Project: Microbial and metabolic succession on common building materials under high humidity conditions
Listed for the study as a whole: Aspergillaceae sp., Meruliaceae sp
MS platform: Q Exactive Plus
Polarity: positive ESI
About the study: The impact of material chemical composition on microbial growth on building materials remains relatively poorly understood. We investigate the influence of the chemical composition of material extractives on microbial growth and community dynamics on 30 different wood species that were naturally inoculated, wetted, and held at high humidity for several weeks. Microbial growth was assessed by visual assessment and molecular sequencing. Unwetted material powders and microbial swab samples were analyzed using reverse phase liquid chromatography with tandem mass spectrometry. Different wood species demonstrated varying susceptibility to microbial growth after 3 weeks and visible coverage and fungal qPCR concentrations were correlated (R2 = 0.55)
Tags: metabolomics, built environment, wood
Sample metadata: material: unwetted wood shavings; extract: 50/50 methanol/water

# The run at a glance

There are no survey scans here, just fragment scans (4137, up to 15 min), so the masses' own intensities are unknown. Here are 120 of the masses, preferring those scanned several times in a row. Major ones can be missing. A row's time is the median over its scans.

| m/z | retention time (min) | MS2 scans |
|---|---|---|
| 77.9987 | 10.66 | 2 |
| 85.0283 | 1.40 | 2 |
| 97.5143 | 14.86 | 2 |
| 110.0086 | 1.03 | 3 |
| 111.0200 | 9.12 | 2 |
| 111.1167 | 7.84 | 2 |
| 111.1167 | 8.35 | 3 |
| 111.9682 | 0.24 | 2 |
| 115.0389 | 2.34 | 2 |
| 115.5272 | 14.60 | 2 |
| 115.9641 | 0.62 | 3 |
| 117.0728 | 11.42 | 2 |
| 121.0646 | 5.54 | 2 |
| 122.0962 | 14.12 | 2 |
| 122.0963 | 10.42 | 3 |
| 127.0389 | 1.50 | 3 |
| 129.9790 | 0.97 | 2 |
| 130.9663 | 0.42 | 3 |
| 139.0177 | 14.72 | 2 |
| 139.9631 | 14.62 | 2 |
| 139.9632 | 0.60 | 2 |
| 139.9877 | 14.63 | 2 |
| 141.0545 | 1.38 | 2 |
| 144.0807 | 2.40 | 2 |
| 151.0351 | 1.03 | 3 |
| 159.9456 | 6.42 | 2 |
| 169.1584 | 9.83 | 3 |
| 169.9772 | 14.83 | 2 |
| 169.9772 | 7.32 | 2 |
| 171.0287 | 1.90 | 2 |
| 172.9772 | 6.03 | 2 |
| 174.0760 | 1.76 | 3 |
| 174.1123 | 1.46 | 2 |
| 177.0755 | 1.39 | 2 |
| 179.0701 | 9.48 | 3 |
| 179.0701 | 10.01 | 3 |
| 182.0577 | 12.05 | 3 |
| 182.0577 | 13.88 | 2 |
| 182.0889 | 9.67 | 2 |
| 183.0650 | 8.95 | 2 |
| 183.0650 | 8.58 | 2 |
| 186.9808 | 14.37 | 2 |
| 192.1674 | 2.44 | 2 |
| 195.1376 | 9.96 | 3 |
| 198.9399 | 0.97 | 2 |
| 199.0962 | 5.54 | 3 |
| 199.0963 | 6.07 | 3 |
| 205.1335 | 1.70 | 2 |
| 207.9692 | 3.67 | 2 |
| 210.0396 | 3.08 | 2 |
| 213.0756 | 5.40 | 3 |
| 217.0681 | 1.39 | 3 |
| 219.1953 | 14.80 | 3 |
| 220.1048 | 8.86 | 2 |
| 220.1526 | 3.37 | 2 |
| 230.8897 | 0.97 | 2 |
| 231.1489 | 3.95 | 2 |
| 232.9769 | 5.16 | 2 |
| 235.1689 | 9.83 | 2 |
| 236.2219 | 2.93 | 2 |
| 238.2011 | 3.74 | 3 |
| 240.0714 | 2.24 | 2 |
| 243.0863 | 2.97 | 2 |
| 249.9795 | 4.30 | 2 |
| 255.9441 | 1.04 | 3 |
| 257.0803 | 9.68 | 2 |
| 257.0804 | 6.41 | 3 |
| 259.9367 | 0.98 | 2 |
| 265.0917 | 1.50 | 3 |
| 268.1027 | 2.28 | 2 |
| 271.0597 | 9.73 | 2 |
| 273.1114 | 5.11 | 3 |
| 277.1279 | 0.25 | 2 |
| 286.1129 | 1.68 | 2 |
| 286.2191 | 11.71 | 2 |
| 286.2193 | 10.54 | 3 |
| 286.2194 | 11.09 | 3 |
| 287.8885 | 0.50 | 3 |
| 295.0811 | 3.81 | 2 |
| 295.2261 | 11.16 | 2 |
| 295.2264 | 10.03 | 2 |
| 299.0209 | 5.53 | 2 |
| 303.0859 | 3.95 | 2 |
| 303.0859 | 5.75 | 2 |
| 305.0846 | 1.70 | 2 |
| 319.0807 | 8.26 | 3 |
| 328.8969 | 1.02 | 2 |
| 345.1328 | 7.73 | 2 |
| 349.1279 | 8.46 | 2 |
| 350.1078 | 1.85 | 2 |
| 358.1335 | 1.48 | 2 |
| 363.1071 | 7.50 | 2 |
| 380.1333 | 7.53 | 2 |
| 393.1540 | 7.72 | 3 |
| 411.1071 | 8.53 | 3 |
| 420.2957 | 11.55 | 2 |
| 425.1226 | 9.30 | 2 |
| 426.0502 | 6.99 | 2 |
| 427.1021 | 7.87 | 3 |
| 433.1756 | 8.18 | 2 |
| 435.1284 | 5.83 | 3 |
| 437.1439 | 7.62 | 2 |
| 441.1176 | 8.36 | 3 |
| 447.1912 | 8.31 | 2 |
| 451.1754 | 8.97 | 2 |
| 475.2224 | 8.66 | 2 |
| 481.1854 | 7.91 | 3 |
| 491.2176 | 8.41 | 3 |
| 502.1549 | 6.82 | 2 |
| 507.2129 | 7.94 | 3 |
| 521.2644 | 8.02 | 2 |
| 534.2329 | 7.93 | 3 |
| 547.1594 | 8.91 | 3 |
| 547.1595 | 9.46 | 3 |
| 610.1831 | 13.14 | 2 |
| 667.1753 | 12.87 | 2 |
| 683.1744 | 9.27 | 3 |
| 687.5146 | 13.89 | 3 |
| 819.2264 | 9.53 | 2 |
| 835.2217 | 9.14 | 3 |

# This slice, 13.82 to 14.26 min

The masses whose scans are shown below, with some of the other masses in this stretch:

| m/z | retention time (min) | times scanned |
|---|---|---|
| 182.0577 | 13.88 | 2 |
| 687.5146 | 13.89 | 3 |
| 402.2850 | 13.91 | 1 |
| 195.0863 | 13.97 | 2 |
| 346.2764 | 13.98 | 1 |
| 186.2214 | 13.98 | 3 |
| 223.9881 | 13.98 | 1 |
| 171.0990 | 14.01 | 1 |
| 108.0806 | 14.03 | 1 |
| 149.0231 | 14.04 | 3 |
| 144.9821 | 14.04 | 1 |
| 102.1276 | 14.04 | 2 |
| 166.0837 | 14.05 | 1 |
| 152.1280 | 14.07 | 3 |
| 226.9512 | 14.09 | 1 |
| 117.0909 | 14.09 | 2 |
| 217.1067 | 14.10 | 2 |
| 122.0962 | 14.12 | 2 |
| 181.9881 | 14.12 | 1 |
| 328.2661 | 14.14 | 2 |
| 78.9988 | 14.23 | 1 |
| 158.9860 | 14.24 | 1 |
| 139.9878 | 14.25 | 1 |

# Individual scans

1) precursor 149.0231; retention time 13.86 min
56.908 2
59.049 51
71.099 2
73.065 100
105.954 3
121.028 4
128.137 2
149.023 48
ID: Ion formula C8H5O3+; adduct and structure open. A better scan would help confirm this. Some main peaks are unassigned, so the spectrum may be mixed.

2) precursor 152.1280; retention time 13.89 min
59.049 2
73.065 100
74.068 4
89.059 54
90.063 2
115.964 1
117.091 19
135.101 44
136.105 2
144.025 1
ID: Likely 2-(2-Ethoxyethoxy)ethanol, CCOCCOCCO (C6H14O3, [M+NH4]+). Likely class: Organooxygen compounds.
Chance of each structure for C6H14O3 [M+NH4]+:
2-(2-Ethoxyethoxy)ethanol, CCOCCOCCO, p=0.81
other, p=0.19
Peak formulas, by exact mass:
73.065: C4H9O+
89.059: C4H9O2+
117.091: C6H13O2+ (H2O + NH3 lost)
135.101: C6H15O3+ (NH3 lost)

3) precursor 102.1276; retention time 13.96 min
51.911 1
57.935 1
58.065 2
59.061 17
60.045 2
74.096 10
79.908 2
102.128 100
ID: Ion formula C6H16N+; adduct and structure open.

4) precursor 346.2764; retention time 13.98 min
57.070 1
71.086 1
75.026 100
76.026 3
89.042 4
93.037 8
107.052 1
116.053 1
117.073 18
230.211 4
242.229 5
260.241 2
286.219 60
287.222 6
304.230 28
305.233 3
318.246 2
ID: Precursor loses C3H6 to 304.230. Formula candidates: C19H40NO2S+, score 0.52. Top candidate: [M+H]+ of C19H39NO2S. If C19H40NO2S+: fragments: 304.230 C16H34NO2S+, 286.219 C16H32NOS+, 117.073 C6H13S+, 93.037 C3H9OS+, 89.042 C4H9S+, 75.026 C3H7S+. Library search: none.

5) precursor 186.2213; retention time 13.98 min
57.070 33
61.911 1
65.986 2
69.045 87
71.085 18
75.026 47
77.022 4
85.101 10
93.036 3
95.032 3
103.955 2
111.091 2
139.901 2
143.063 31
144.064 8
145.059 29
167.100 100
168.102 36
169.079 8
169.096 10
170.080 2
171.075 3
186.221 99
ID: Best ion formula, uncertain: C12H28N+. This spectrum alone may not be enough to confirm it. Some main peaks are unassigned, so the spectrum may be mixed.

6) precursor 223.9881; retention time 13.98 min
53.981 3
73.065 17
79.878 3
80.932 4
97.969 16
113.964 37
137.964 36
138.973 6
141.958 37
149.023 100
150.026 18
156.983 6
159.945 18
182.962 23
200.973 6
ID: Reads as inorganic or metal-containing ion.

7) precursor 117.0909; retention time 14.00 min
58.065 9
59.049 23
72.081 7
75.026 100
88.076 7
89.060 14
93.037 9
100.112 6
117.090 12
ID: Ion formula C6H13O2+; adduct and structure open. A better scan would help confirm this. Some main peaks are unassigned, so the spectrum may be mixed.

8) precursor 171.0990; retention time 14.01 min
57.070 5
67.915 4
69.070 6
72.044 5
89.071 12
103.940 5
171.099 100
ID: Ion formula C7H16NaO3+; adduct and structure open. This ion alone may not settle the call.

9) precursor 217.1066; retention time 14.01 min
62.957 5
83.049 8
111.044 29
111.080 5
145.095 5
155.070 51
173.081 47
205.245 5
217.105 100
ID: Formula candidates: C10H17O5+, score 0.85. Top candidate: [M+H]+ of C10H16O5. If C10H17O5+: fragment formulas: 173.081 C8H13O4+, 155.070 C8H11O3+, 111.080 C7H11O+, 111.044 C6H7O2+, 83.049 C5H7O+. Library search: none.

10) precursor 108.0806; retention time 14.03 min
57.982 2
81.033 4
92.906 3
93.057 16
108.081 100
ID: Likely formula C7H9N ([M+H]+, ion C7H10N+).
Chance of each structure for C7H9N [M+H]+:
N-Methylaniline, CNc1ccccc1, p=0.26
2,4-Lutidine, Cc1ccnc(C)c1, p=0.12
3-ethylpyridine, CCc1cccnc1, p=0.05
other, p=0.57
Peak formulas, by exact mass:
93.057: C6H7N+•
108.081: C7H10N+ precursor

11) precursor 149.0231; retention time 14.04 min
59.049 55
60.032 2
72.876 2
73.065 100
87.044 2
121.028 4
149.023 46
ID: Ion formula C8H5O3+; adduct and structure open. A better scan would help confirm this. Some main peaks are unassigned, so the spectrum may be mixed.

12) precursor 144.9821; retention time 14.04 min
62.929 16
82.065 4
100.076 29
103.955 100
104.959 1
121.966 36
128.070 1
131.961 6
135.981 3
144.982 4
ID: Reads as inorganic or metal-containing ion.

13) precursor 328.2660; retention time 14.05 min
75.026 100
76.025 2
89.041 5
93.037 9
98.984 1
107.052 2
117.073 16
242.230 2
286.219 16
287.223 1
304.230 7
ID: Precursor loses C3H6 to 286.219. Formula candidates: C19H38NOS+, score 0.45. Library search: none.

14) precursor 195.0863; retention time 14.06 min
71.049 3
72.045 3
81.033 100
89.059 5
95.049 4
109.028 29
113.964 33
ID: Likely Quebrachitol, COC1C(O)C(O)C(O)C(O)C1O or a close isomer (C7H14O6, [M+H]+). Likely class: Organooxygen compounds.
Chance of each structure for C7H14O6 [M+H]+:
Quebrachitol, COC1C(O)C(O)C(O)C(O)C1O, p=0.33
other, p=0.67
Peak formulas, by exact mass:
81.033: C5H5O+
89.059: C4H9O2+
109.028: C6H5O2+

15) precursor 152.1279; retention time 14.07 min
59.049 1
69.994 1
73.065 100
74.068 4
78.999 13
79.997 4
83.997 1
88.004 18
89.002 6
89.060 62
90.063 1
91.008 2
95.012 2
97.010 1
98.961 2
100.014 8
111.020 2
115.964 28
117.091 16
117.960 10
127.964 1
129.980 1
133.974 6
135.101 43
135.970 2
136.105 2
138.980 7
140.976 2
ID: [M+NH4]+ of C6H14O3; best candidate, uncertain: 2-(2-Ethoxyethoxy)ethanol, CCOCCOCCO. Likely class: Organooxygen compounds.
Chance of each structure for C6H14O3 [M+NH4]+:
2-(2-Ethoxyethoxy)ethanol, CCOCCOCCO, p=0.67
other, p=0.33
Peak formulas, by exact mass:
73.065: C4H9O+
89.060: C4H9O2+
117.091: C6H13O2+ (H2O + NH3 lost)
135.101: C6H15O3+ (NH3 lost)

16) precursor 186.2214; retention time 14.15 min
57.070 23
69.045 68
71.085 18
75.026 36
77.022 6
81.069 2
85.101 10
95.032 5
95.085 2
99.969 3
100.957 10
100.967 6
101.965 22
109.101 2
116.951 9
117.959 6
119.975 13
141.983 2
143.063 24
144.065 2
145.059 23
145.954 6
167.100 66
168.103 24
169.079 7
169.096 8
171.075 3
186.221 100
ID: Best ion formula, uncertain: C12H28N+. A better scan would help confirm this. Some main peaks are unassigned, so the spectrum may be mixed.

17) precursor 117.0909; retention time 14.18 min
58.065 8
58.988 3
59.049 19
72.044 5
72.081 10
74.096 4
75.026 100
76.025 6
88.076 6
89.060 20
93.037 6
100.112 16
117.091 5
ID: Ion formula C6H13O2+; adduct and structure open. A better scan would help confirm this. Some main peaks are unassigned, so the spectrum may be mixed.

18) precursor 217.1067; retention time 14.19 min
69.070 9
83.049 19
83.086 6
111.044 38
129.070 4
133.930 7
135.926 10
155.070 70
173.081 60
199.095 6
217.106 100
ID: [M+H]+ of C10H16O5; a weak lead is Lactone G (AA-DEG), O=C1CCCCC(=O)OCCOCCO1 or something close to it.
Chance of each structure:
Lactone G (AA-DEG), O=C1CCCCC(=O)OCCOCCO1 as [M+H]+, p=0.33
bis(2-hydroxyethyl) hexanedioate, O=C(CCCCC(=O)OCCO)OCCO as [M+H-H2O]+, p=0.07
6-[2-(2-hydroxyethoxy)ethoxy]-6-oxohexanoic acid, O=C(O)CCCCC(=O)OCCOCCO as [M+H-H2O]+, p=0.06
other, p=0.54
Peak formulas, by exact mass:
69.070: C5H9+
83.049: C5H7O+
83.086: C6H11+
111.044: C6H7O2+
155.070: C8H11O3+ (C2H6O2 lost)
173.081: C8H13O4+ (C2H4O lost)
217.106: C10H17O5+ precursor

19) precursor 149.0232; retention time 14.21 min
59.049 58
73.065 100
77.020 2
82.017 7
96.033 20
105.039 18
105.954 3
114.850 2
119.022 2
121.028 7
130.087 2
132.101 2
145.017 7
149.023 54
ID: Ion formula C8H5O3+; adduct and structure open. A better scan would help confirm this. Some main peaks are unassigned, so the spectrum may be mixed.

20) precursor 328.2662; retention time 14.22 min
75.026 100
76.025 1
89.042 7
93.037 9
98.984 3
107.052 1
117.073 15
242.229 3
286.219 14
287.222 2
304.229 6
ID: Precursor loses C3H6 to 286.219. Formula candidates: C19H38NOS+, score 0.76. Top candidate: [M+H]+ of C19H37NOS. If C19H38NOS+: assigned product ions: 286.219 C16H32NOS+, 117.073 C6H13S+, 93.037 C3H9OS+, 89.042 C4H9S+, 75.026 C3H7S+. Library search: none.

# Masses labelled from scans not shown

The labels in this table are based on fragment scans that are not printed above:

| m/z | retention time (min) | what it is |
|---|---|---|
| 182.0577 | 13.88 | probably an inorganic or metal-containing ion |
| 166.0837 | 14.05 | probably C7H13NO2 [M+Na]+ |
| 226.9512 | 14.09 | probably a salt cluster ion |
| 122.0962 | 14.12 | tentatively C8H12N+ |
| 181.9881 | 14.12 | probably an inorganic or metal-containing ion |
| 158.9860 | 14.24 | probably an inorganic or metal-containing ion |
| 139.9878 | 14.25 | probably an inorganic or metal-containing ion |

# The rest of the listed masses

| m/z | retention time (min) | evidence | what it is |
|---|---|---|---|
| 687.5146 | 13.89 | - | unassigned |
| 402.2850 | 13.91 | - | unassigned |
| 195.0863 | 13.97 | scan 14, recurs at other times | likely Quebrachitol or an isomer, C7H14O6 [M+H]+ (perhaps background, or a peak's tail) |
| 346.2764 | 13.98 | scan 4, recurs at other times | unassigned (perhaps background, or a peak's tail) |
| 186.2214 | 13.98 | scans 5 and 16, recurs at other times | tentatively C12H28N+ (the spectrum may be mixed) (perhaps background, or a peak's tail) |
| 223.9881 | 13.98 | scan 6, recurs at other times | probably an inorganic or metal-containing ion (perhaps background, or a peak's tail) |
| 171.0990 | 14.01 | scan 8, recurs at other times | probably C7H16NaO3+ (perhaps background, or a peak's tail) |
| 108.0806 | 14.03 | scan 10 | probably C7H9N [M+H]+ |
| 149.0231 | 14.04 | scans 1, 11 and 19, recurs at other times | probably C8H5O3+ (the spectrum may be mixed) (perhaps background, or a peak's tail) |
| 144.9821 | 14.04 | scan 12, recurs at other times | probably an inorganic or metal-containing ion (perhaps background, or a peak's tail) |
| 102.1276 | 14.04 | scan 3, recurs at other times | probably C6H16N+ (perhaps background, or a peak's tail) |
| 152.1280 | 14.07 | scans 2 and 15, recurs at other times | likely 2-(2-Ethoxyethoxy)ethanol, C6H14O3 [M+NH4]+, usually a lab contaminant (perhaps background, or a peak's tail) |
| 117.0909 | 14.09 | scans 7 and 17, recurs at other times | probably C6H13O2+ (the spectrum may be mixed) (perhaps background, or a peak's tail) |
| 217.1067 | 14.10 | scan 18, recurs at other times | tentatively Lactone G (AA-DEG) or an isomer, C10H16O5 [M+H]+, usually a lab contaminant (perhaps background, or a peak's tail) |
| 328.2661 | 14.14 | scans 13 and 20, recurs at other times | unassigned (perhaps background, or a peak's tail) |
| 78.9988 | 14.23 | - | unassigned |